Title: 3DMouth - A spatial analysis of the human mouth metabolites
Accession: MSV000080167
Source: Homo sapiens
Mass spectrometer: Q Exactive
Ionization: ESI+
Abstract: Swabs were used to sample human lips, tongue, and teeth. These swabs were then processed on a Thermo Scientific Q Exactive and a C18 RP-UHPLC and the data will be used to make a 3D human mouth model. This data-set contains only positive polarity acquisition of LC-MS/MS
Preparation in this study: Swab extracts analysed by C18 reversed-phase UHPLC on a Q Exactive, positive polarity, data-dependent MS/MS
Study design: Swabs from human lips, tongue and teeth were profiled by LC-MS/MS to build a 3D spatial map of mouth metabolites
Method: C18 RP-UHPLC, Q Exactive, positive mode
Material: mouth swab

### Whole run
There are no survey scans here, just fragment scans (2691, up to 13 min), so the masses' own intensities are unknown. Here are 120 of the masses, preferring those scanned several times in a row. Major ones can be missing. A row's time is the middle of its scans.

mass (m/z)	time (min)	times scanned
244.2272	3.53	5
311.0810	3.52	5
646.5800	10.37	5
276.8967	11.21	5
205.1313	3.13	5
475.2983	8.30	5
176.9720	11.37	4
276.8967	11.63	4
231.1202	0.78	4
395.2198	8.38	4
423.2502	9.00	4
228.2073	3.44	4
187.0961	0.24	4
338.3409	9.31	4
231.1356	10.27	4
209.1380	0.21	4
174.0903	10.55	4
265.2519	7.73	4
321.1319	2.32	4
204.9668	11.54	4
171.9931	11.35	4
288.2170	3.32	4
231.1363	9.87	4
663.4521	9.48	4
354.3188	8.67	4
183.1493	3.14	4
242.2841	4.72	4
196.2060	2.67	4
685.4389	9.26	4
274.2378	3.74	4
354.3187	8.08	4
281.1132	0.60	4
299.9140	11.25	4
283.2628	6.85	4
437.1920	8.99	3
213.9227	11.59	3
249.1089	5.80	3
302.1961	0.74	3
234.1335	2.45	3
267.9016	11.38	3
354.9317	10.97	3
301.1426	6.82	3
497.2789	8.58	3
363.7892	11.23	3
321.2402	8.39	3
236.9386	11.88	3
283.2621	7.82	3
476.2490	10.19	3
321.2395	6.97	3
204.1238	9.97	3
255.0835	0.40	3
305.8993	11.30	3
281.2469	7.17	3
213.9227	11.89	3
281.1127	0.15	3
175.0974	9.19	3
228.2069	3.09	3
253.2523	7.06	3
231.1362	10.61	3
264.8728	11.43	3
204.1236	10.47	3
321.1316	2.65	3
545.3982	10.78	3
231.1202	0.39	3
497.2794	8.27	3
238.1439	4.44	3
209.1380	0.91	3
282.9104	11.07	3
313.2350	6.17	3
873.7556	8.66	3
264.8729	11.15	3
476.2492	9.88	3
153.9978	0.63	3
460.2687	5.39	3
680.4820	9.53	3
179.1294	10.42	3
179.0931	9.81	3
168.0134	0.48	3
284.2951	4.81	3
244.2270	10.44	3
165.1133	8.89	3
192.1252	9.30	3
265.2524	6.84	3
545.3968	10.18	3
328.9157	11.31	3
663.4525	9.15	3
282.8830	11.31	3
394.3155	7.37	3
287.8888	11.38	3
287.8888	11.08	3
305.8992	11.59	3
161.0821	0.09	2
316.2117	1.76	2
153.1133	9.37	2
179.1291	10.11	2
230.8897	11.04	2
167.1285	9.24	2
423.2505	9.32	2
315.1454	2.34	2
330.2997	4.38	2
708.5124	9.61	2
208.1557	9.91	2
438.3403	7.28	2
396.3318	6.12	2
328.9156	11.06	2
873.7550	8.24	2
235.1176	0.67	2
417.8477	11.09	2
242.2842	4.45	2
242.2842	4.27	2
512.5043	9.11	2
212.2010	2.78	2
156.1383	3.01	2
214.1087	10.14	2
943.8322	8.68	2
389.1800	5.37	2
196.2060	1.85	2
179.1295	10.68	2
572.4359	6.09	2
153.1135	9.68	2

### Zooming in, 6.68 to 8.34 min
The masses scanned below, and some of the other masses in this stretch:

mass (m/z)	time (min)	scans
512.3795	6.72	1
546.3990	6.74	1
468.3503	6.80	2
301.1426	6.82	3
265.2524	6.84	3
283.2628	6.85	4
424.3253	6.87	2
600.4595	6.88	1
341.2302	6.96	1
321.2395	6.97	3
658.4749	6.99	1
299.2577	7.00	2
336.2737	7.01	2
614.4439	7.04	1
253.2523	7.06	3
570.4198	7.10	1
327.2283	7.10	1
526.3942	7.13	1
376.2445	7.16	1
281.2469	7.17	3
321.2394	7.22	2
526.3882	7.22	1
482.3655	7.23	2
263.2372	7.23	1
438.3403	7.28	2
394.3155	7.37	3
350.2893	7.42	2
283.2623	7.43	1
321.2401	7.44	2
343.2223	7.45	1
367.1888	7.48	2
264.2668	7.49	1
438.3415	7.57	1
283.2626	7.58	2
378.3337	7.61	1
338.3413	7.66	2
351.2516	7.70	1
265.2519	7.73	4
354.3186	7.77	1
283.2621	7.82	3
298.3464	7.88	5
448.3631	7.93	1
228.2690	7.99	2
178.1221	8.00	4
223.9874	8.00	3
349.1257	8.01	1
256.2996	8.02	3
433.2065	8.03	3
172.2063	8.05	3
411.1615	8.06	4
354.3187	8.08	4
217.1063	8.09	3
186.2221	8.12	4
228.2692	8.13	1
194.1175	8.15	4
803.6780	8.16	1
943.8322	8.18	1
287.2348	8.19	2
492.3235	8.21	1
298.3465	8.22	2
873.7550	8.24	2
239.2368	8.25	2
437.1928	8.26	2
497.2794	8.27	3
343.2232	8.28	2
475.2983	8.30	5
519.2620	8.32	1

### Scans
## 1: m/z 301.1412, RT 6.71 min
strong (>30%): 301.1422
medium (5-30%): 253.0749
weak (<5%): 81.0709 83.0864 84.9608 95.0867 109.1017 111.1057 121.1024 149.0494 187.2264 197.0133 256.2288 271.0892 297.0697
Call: Best ion formula, uncertain: C18H21O4+. This scan alone may not settle the call.

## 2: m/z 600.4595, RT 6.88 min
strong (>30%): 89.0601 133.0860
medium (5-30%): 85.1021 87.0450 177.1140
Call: Small ions: 89.0601 C4H9O2+, 87.0450 C4H7O2+, 85.1021 C6H13+. Possible markers: 89.0601 (polyethylene glycol unit). Candidate ion formulas, none certain: C32H62N3O7+ 0.19.

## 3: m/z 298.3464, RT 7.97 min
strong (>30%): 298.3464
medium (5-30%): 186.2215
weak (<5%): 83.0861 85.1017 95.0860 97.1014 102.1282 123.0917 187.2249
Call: Ion formula C20H44N+; adduct and structure open.
Annotated peaks:
  m/z 83.0861 C6H11+
  m/z 85.1017 C6H13+
  m/z 97.1014 C7H13+
  m/z 102.1282 C6H16N+ (C14H28 lost)
  m/z 186.2215 C12H28N+ (C8H16 lost)
  m/z 298.3464 precursor

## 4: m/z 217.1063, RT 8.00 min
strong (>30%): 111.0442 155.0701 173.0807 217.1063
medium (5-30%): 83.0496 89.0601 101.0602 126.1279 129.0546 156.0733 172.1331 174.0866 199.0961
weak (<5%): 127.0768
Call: Ion formula C10H17O5+; adduct and structure open.
Annotated peaks:
  m/z 83.0496 C5H7O+ (C5H10O4 lost)
  m/z 89.0601 C4H9O2+ (C6H8O3 lost)
  m/z 101.0602 C5H9O2+ (C5H8O3 lost)
  m/z 111.0442 C6H7O2+ (C4H10O3 lost)
  m/z 127.0768 C7H11O2+ (C3H6O3 lost)
  m/z 129.0546 C6H9O3+ (C4H8O2 lost)
  m/z 155.0701 C8H11O3+ (C2H6O2 lost)
  m/z 173.0807 C8H13O4+ (C2H4O lost)
  m/z 199.0961 C10H15O4+ (H2O lost)
  m/z 217.1063 precursor

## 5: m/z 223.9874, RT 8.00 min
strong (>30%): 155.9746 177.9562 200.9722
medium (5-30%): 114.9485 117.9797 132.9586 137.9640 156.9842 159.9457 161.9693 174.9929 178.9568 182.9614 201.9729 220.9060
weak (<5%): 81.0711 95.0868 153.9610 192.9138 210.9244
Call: Likely inorganic or metal-containing ion.

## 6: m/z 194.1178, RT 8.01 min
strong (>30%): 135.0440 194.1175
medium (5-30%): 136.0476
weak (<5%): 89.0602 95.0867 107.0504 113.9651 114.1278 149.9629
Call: Ion formula C11H16NO2+; adduct and structure open.
Annotated peaks:
  m/z 95.0867 C7H11+ (C4H5NO2 lost)
  m/z 107.0504 C7H7O+ (C4H9NO lost)
  m/z 135.0440 C8H7O2+ (C3H9N lost)
  m/z 194.1175 precursor

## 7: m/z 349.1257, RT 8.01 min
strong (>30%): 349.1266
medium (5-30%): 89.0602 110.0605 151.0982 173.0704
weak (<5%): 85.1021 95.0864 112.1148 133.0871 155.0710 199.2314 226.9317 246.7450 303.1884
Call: Small ions: 95.0864 C7H11+, 89.0602 C4H9O2+, 85.1021 C6H13+. Possible markers: 89.0602 (polyethylene glycol unit). Candidate ion formulas, none certain: C13H21N2O9+ 0.16.

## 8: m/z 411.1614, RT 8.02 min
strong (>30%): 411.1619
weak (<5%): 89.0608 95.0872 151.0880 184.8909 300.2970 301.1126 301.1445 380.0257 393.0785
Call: Likely formula C18H28O9 ([M+Na]+, ion C18H28NaO9+). This ion alone may not settle the call.
Annotated peaks:
  m/z 89.0608 C4H9O2+
  m/z 95.0872 C7H11+
  m/z 301.1445 C16H22NaO4+ (C2H6O5 lost)
  m/z 411.1619 precursor

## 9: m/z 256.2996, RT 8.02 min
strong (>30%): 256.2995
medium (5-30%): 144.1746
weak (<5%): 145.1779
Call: Ion formula C17H38N+; adduct and structure open.
Annotated peaks:
  m/z 144.1746 C9H22N+ (C8H16 lost)
  m/z 256.2995 precursor

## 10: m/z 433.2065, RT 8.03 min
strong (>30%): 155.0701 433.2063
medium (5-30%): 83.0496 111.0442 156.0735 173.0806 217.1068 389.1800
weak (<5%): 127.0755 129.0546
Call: [M+H]+ of C20H32O10; best candidate, uncertain: 1,4,7,14,17,20-hexaoxacyclohexacosane-8,13,21,26-tetrone, O=C1CCCCC(=O)OCCOCCOC(=O)CCCCC(=O)OCCOCCO1. Likely class: Carboxylic acids and derivatives.
Candidates for C20H32O10 [M+H]+, with the chance of each:
  1,4,7,14,17,20-hexaoxacyclohexacosane-8,13,21,26-tetrone, O=C1CCCCC(=O)OCCOCCOC(=O)CCCCC(=O)OCCOCCO1, p=67%
  other, p=33%
Annotated peaks:
  m/z 83.0496 C5H7O+
  m/z 111.0442 C6H7O2+
  m/z 127.0755 C7H11O2+
  m/z 129.0546 C6H9O3+
  m/z 155.0701 C8H11O3+
  m/z 173.0806 C8H13O4+
  m/z 217.1068 C10H17O5+
  m/z 389.1800 C18H29O9+ (C2H4O lost)
  m/z 433.2063 precursor

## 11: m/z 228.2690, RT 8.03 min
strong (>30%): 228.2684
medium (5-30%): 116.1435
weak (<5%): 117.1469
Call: Ion formula C15H34N+; adduct and structure open. Likely class: Organonitrogen compounds.
Annotated peaks:
  m/z 116.1435 C7H18N+ (C8H16 lost)
  m/z 228.2684 precursor

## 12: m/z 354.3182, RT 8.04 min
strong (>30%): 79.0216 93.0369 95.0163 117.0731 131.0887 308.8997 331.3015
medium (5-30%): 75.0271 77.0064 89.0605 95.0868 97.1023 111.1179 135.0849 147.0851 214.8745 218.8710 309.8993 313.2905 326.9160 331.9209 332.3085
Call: Small ions: 111.1179 C8H15+, 97.1023 C7H13+, 95.0868 C7H11+, 89.0605 C4H9O2+.

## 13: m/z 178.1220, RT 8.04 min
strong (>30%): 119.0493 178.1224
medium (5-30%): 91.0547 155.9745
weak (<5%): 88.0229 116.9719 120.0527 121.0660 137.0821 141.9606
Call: Ion formula C11H16NO+; adduct and structure open. This scan alone may not settle the call.
Annotated peaks:
  m/z 91.0547 C7H7+ (C4H9NO lost)
  m/z 119.0493 C8H7O+ (C3H9N lost)
  m/z 121.0660 C8H9O+ (C3H7N lost)
  m/z 178.1224 precursor

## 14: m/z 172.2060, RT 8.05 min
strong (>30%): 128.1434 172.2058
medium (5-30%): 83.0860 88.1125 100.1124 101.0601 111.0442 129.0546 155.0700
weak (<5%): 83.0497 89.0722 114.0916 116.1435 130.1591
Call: Best ion formula, uncertain: C11H26N+. The call may need more than this one scan.
Annotated peaks:
  m/z 83.0860 C6H11+
  m/z 88.1125 C5H14N+ (C6H12 lost)
  m/z 100.1124 C6H14N+ (C5H12 lost)
  m/z 116.1435 C7H18N+ (C4H8 lost)
  m/z 128.1434 C8H18N+ (C3H8 lost)
  m/z 130.1591 C8H20N+ (C3H6 lost)
  m/z 172.2058 precursor

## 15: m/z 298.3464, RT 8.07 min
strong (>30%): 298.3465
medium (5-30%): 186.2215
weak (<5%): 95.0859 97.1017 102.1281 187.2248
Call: Ion formula C20H44N+; adduct and structure open. Likely class: Organonitrogen compounds.
Annotated peaks:
  m/z 97.1017 C7H13+
  m/z 102.1281 C6H16N+ (C14H28 lost)
  m/z 186.2215 C12H28N+ (C8H16 lost)
  m/z 298.3465 precursor

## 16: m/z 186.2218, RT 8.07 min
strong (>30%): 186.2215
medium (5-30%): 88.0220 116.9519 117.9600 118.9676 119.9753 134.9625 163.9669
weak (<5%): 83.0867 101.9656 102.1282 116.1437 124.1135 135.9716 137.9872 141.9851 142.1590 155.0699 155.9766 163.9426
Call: Best ion formula, uncertain: C12H28N+. This scan alone may not settle the call.

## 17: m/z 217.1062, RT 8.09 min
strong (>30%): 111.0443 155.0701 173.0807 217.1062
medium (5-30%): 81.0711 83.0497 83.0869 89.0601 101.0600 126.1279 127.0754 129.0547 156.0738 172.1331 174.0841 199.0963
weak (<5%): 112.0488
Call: Ion formula C10H17O5+; adduct and structure open.
Annotated peaks:
  m/z 81.0711 C6H9+ (C4H8O5 lost)
  m/z 83.0497 C5H7O+ (C5H10O4 lost)
  m/z 83.0869 C6H11+ (C4H6O5 lost)
  m/z 89.0601 C4H9O2+ (C6H8O3 lost)
  m/z 101.0600 C5H9O2+ (C5H8O3 lost)
  m/z 111.0443 C6H7O2+ (C4H10O3 lost)
  m/z 127.0754 C7H11O2+ (C3H6O3 lost)
  m/z 129.0547 C6H9O3+ (C4H8O2 lost)
  m/z 155.0701 C8H11O3+ (C2H6O2 lost)
  m/z 173.0807 C8H13O4+ (C2H4O lost)
  m/z 199.0963 C10H15O4+ (H2O lost)
  m/z 217.1062 precursor

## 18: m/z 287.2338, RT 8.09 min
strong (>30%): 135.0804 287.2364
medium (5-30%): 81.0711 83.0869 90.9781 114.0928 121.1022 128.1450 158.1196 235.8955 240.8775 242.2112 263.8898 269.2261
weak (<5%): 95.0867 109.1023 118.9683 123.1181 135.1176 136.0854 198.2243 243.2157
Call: Formula C15H30N2O3 ([M+H]+), rings plus double bonds: 2. No structure assigned.
Annotated peaks:
  m/z 81.0711 C6H9+
  m/z 83.0869 C6H11+
  m/z 95.0867 C7H11+ (C8H20N2O3 lost)
  m/z 109.1023 C8H13+ (C7H18N2O3 lost)
  m/z 114.0928 C6H12NO+ (C9H19NO2 lost)
  m/z 121.1022 C9H13+
  m/z 123.1181 C9H15+ (C6H16N2O3 lost)
  m/z 128.1450 C8H18N+ (C7H13NO3 lost)
  m/z 135.0804 C9H11O+
  m/z 135.1176 C10H15+
  m/z 158.1196 C8H16NO2+ (C7H15NO lost)
  m/z 198.2243 C13H28N+ (C2H3NO3 lost)
  m/z 242.2112 C14H28NO2+ (CH3NO lost)
  m/z 269.2261 C15H29N2O2+ (H2O lost)
  m/z 287.2364 precursor

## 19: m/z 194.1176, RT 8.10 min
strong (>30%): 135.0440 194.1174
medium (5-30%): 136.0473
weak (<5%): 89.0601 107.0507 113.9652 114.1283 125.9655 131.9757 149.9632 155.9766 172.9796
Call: Ion formula C11H16NO2+; adduct and structure open.
Annotated peaks:
  m/z 107.0507 C7H7O+ (C4H9NO lost)
  m/z 135.0440 C8H7O2+ (C3H9N lost)
  m/z 194.1174 precursor

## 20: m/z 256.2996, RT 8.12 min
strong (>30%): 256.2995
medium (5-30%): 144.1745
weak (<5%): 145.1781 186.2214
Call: Ion formula C17H38N+; adduct and structure open. Likely class: Organonitrogen compounds.
Annotated peaks:
  m/z 144.1745 C9H22N+ (C8H16 lost)
  m/z 186.2214 C12H28N+ (C5H10 lost)
  m/z 256.2995 precursor

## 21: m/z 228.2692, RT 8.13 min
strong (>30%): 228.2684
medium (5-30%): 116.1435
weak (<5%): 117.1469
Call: Ion formula C15H34N+; adduct and structure open. Likely class: Organonitrogen compounds.
Annotated peaks:
  m/z 116.1435 C7H18N+ (C8H16 lost)
  m/z 228.2684 precursor

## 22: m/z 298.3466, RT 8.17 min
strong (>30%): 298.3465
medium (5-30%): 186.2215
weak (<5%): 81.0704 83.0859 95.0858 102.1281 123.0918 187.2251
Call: Ion formula C20H44N+; adduct and structure open. Likely class: Organonitrogen compounds.
Annotated peaks:
  m/z 83.0859 C6H11+
  m/z 102.1281 C6H16N+ (C14H28 lost)
  m/z 186.2215 C12H28N+ (C8H16 lost)
  m/z 298.3465 precursor

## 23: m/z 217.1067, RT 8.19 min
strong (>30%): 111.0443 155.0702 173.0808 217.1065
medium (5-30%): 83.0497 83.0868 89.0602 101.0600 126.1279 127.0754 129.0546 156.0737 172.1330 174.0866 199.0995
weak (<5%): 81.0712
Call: Ion formula C10H17O5+; adduct and structure open.
Annotated peaks:
  m/z 81.0712 C6H9+ (C4H8O5 lost)
  m/z 83.0497 C5H7O+ (C5H10O4 lost)
  m/z 83.0868 C6H11+ (C4H6O5 lost)
  m/z 89.0602 C4H9O2+ (C6H8O3 lost)
  m/z 101.0600 C5H9O2+ (C5H8O3 lost)
  m/z 111.0443 C6H7O2+ (C4H10O3 lost)
  m/z 127.0754 C7H11O2+ (C3H6O3 lost)
  m/z 129.0546 C6H9O3+ (C4H8O2 lost)
  m/z 155.0702 C8H11O3+ (C2H6O2 lost)
  m/z 173.0808 C8H13O4+ (C2H4O lost)
  m/z 217.1065 precursor

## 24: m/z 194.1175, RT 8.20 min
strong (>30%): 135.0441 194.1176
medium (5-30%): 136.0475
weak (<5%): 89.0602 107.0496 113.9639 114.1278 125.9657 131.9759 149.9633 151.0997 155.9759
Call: Ion formula C11H16NO2+; adduct and structure open.
Annotated peaks:
  m/z 107.0496 C7H7O+ (C4H9NO lost)
  m/z 135.0441 C8H7O2+ (C3H9N lost)
  m/z 194.1176 precursor

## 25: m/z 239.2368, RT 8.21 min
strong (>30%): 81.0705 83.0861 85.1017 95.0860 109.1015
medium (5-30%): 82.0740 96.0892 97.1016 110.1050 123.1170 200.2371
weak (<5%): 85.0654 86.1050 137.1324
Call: Ion formula C16H31O+; adduct and structure open. Likely class: Fatty Acyls.
Annotated peaks:
  m/z 81.0705 C6H9+ (C10H22O lost)
  m/z 83.0861 C6H11+ (C10H20O lost)
  m/z 85.0654 C5H9O+ (C11H22 lost)
  m/z 85.1017 C6H13+ (C10H18O lost)
  m/z 95.0860 C7H11+ (C9H20O lost)
  m/z 97.1016 C7H13+ (C9H18O lost)
  m/z 109.1015 C8H13+ (C8H18O lost)
  m/z 123.1170 C9H15+ (C7H16O lost)
  m/z 137.1324 C10H17+ (C6H14O lost)

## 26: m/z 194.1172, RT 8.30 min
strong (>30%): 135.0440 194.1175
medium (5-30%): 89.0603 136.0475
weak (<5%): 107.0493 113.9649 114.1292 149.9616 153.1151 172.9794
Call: Ion formula C11H16NO2+; adduct and structure open.
Annotated peaks:
  m/z 107.0493 C7H7O+ (C4H9NO lost)
  m/z 135.0440 C8H7O2+ (C3H9N lost)
  m/z 194.1175 precursor

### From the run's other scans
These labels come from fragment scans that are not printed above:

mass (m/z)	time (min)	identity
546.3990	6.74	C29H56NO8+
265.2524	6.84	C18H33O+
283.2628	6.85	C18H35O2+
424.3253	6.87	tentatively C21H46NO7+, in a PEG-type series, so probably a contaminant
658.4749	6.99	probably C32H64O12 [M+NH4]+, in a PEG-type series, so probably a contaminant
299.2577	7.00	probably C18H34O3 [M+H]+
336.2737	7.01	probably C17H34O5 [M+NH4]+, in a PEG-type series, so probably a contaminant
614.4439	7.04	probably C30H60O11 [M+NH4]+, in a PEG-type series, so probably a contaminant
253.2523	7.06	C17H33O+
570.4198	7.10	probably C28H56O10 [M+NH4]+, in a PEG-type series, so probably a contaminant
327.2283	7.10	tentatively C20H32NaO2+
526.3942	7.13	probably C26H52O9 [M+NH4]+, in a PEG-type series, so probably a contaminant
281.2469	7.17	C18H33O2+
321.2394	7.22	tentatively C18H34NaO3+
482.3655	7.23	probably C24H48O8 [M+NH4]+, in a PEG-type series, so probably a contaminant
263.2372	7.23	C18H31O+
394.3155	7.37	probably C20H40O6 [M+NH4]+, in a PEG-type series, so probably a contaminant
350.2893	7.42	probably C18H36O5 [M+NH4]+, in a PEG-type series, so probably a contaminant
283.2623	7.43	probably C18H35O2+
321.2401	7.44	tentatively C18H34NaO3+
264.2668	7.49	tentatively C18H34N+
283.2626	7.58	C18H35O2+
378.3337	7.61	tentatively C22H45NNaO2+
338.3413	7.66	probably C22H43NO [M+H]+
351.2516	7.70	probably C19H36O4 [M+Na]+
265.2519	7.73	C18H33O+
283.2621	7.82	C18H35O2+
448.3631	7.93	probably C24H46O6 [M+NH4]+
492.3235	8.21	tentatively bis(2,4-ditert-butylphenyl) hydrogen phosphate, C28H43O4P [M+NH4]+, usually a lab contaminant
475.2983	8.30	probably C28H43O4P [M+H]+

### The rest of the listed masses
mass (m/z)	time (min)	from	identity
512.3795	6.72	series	probably an ethoxylated polymer, in a series 44.026 Da apart in neutral mass
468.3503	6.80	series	probably an ethoxylated polymer, in a series 44.026 Da apart in neutral mass
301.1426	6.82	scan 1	tentatively C18H21O4+
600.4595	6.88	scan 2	unknown
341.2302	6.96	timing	probably [M+Na]+ of the molecule that gives 336.2737 (C17H34O5), in a PEG-type series, so probably a contaminant
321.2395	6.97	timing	probably [M+Na]+ of the molecule that gives 299.2577 (C18H34O3)
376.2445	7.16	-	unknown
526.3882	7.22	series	probably an ethoxylated polymer, in a series 44.026 Da apart in neutral mass
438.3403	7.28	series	probably an ethoxylated polymer, in a series 44.026 Da apart in neutral mass
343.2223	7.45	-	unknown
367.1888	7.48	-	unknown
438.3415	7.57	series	probably an ethoxylated polymer, in a series 44.026 Da apart in neutral mass
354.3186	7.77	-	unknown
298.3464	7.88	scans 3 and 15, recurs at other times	C20H44N+ (perhaps background, or a peak's tail)
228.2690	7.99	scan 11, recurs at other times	C15H34N+ (perhaps background, or a peak's tail)
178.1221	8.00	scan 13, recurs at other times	probably C11H16NO+ (perhaps background, or a peak's tail)
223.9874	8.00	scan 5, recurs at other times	probably an inorganic or metal-containing ion (perhaps background, or a peak's tail)
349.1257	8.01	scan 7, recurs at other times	unknown (perhaps background, or a peak's tail)
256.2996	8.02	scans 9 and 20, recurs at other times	C17H38N+ (perhaps background, or a peak's tail)
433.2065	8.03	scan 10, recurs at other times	tentatively 1,4,7,14,17,20-hexaoxacyclohexacosane-8,13,21,26-tetrone, C20H32O10 [M+H]+, usually a lab contaminant (perhaps background, or a peak's tail)
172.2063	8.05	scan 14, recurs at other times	tentatively C11H26N+ (perhaps background, or a peak's tail)
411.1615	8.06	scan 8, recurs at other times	probably C18H28O9 [M+Na]+ (perhaps background, or a peak's tail)
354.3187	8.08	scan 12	unknown
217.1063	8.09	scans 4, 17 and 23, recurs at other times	C10H17O5+ (perhaps background, or a peak's tail)
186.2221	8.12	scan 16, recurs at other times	tentatively C12H28N+ (perhaps background, or a peak's tail)
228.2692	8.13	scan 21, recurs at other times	C15H34N+ (perhaps background, or a peak's tail)
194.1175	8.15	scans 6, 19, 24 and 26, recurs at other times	C11H16NO2+ (perhaps background, or a peak's tail)
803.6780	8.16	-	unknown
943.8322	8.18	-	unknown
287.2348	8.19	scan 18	probably C15H30N2O3 [M+H]+
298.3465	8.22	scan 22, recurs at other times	C20H44N+ (perhaps background, or a peak's tail)
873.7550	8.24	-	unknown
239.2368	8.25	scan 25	C16H31O+
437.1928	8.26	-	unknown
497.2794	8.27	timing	probably [M+Na]+ of the molecule that gives 492.3235 (C28H43O4P), usually a lab contaminant
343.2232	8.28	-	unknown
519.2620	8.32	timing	probably [M+2Na-H]+ of the molecule that gives 475.2983 (C28H43O4P)

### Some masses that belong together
- At 7.00 min, 2 masses probably come from one molecule, C18H34O3: 299.2577 [M+H]+ and 321.2395 [M+Na]+.
- At 7.01 min, 2 masses probably come from one molecule, C17H34O5, in a PEG-type series, so probably a contaminant: 336.2737 [M+NH4]+ and 341.2302 [M+Na]+.
- At 8.21 min, 2 masses probably come from one molecule, tentatively bis(2,4-ditert-butylphenyl) hydrogen phosphate (C28H43O4P), usually a lab contaminant: 492.3235 [M+NH4]+ and 497.2794 [M+Na]+.
- At 8.30 min, 2 masses probably come from one molecule, C28H43O4P: 475.2983 [M+H]+ and 519.2620 [M+2Na-H]+.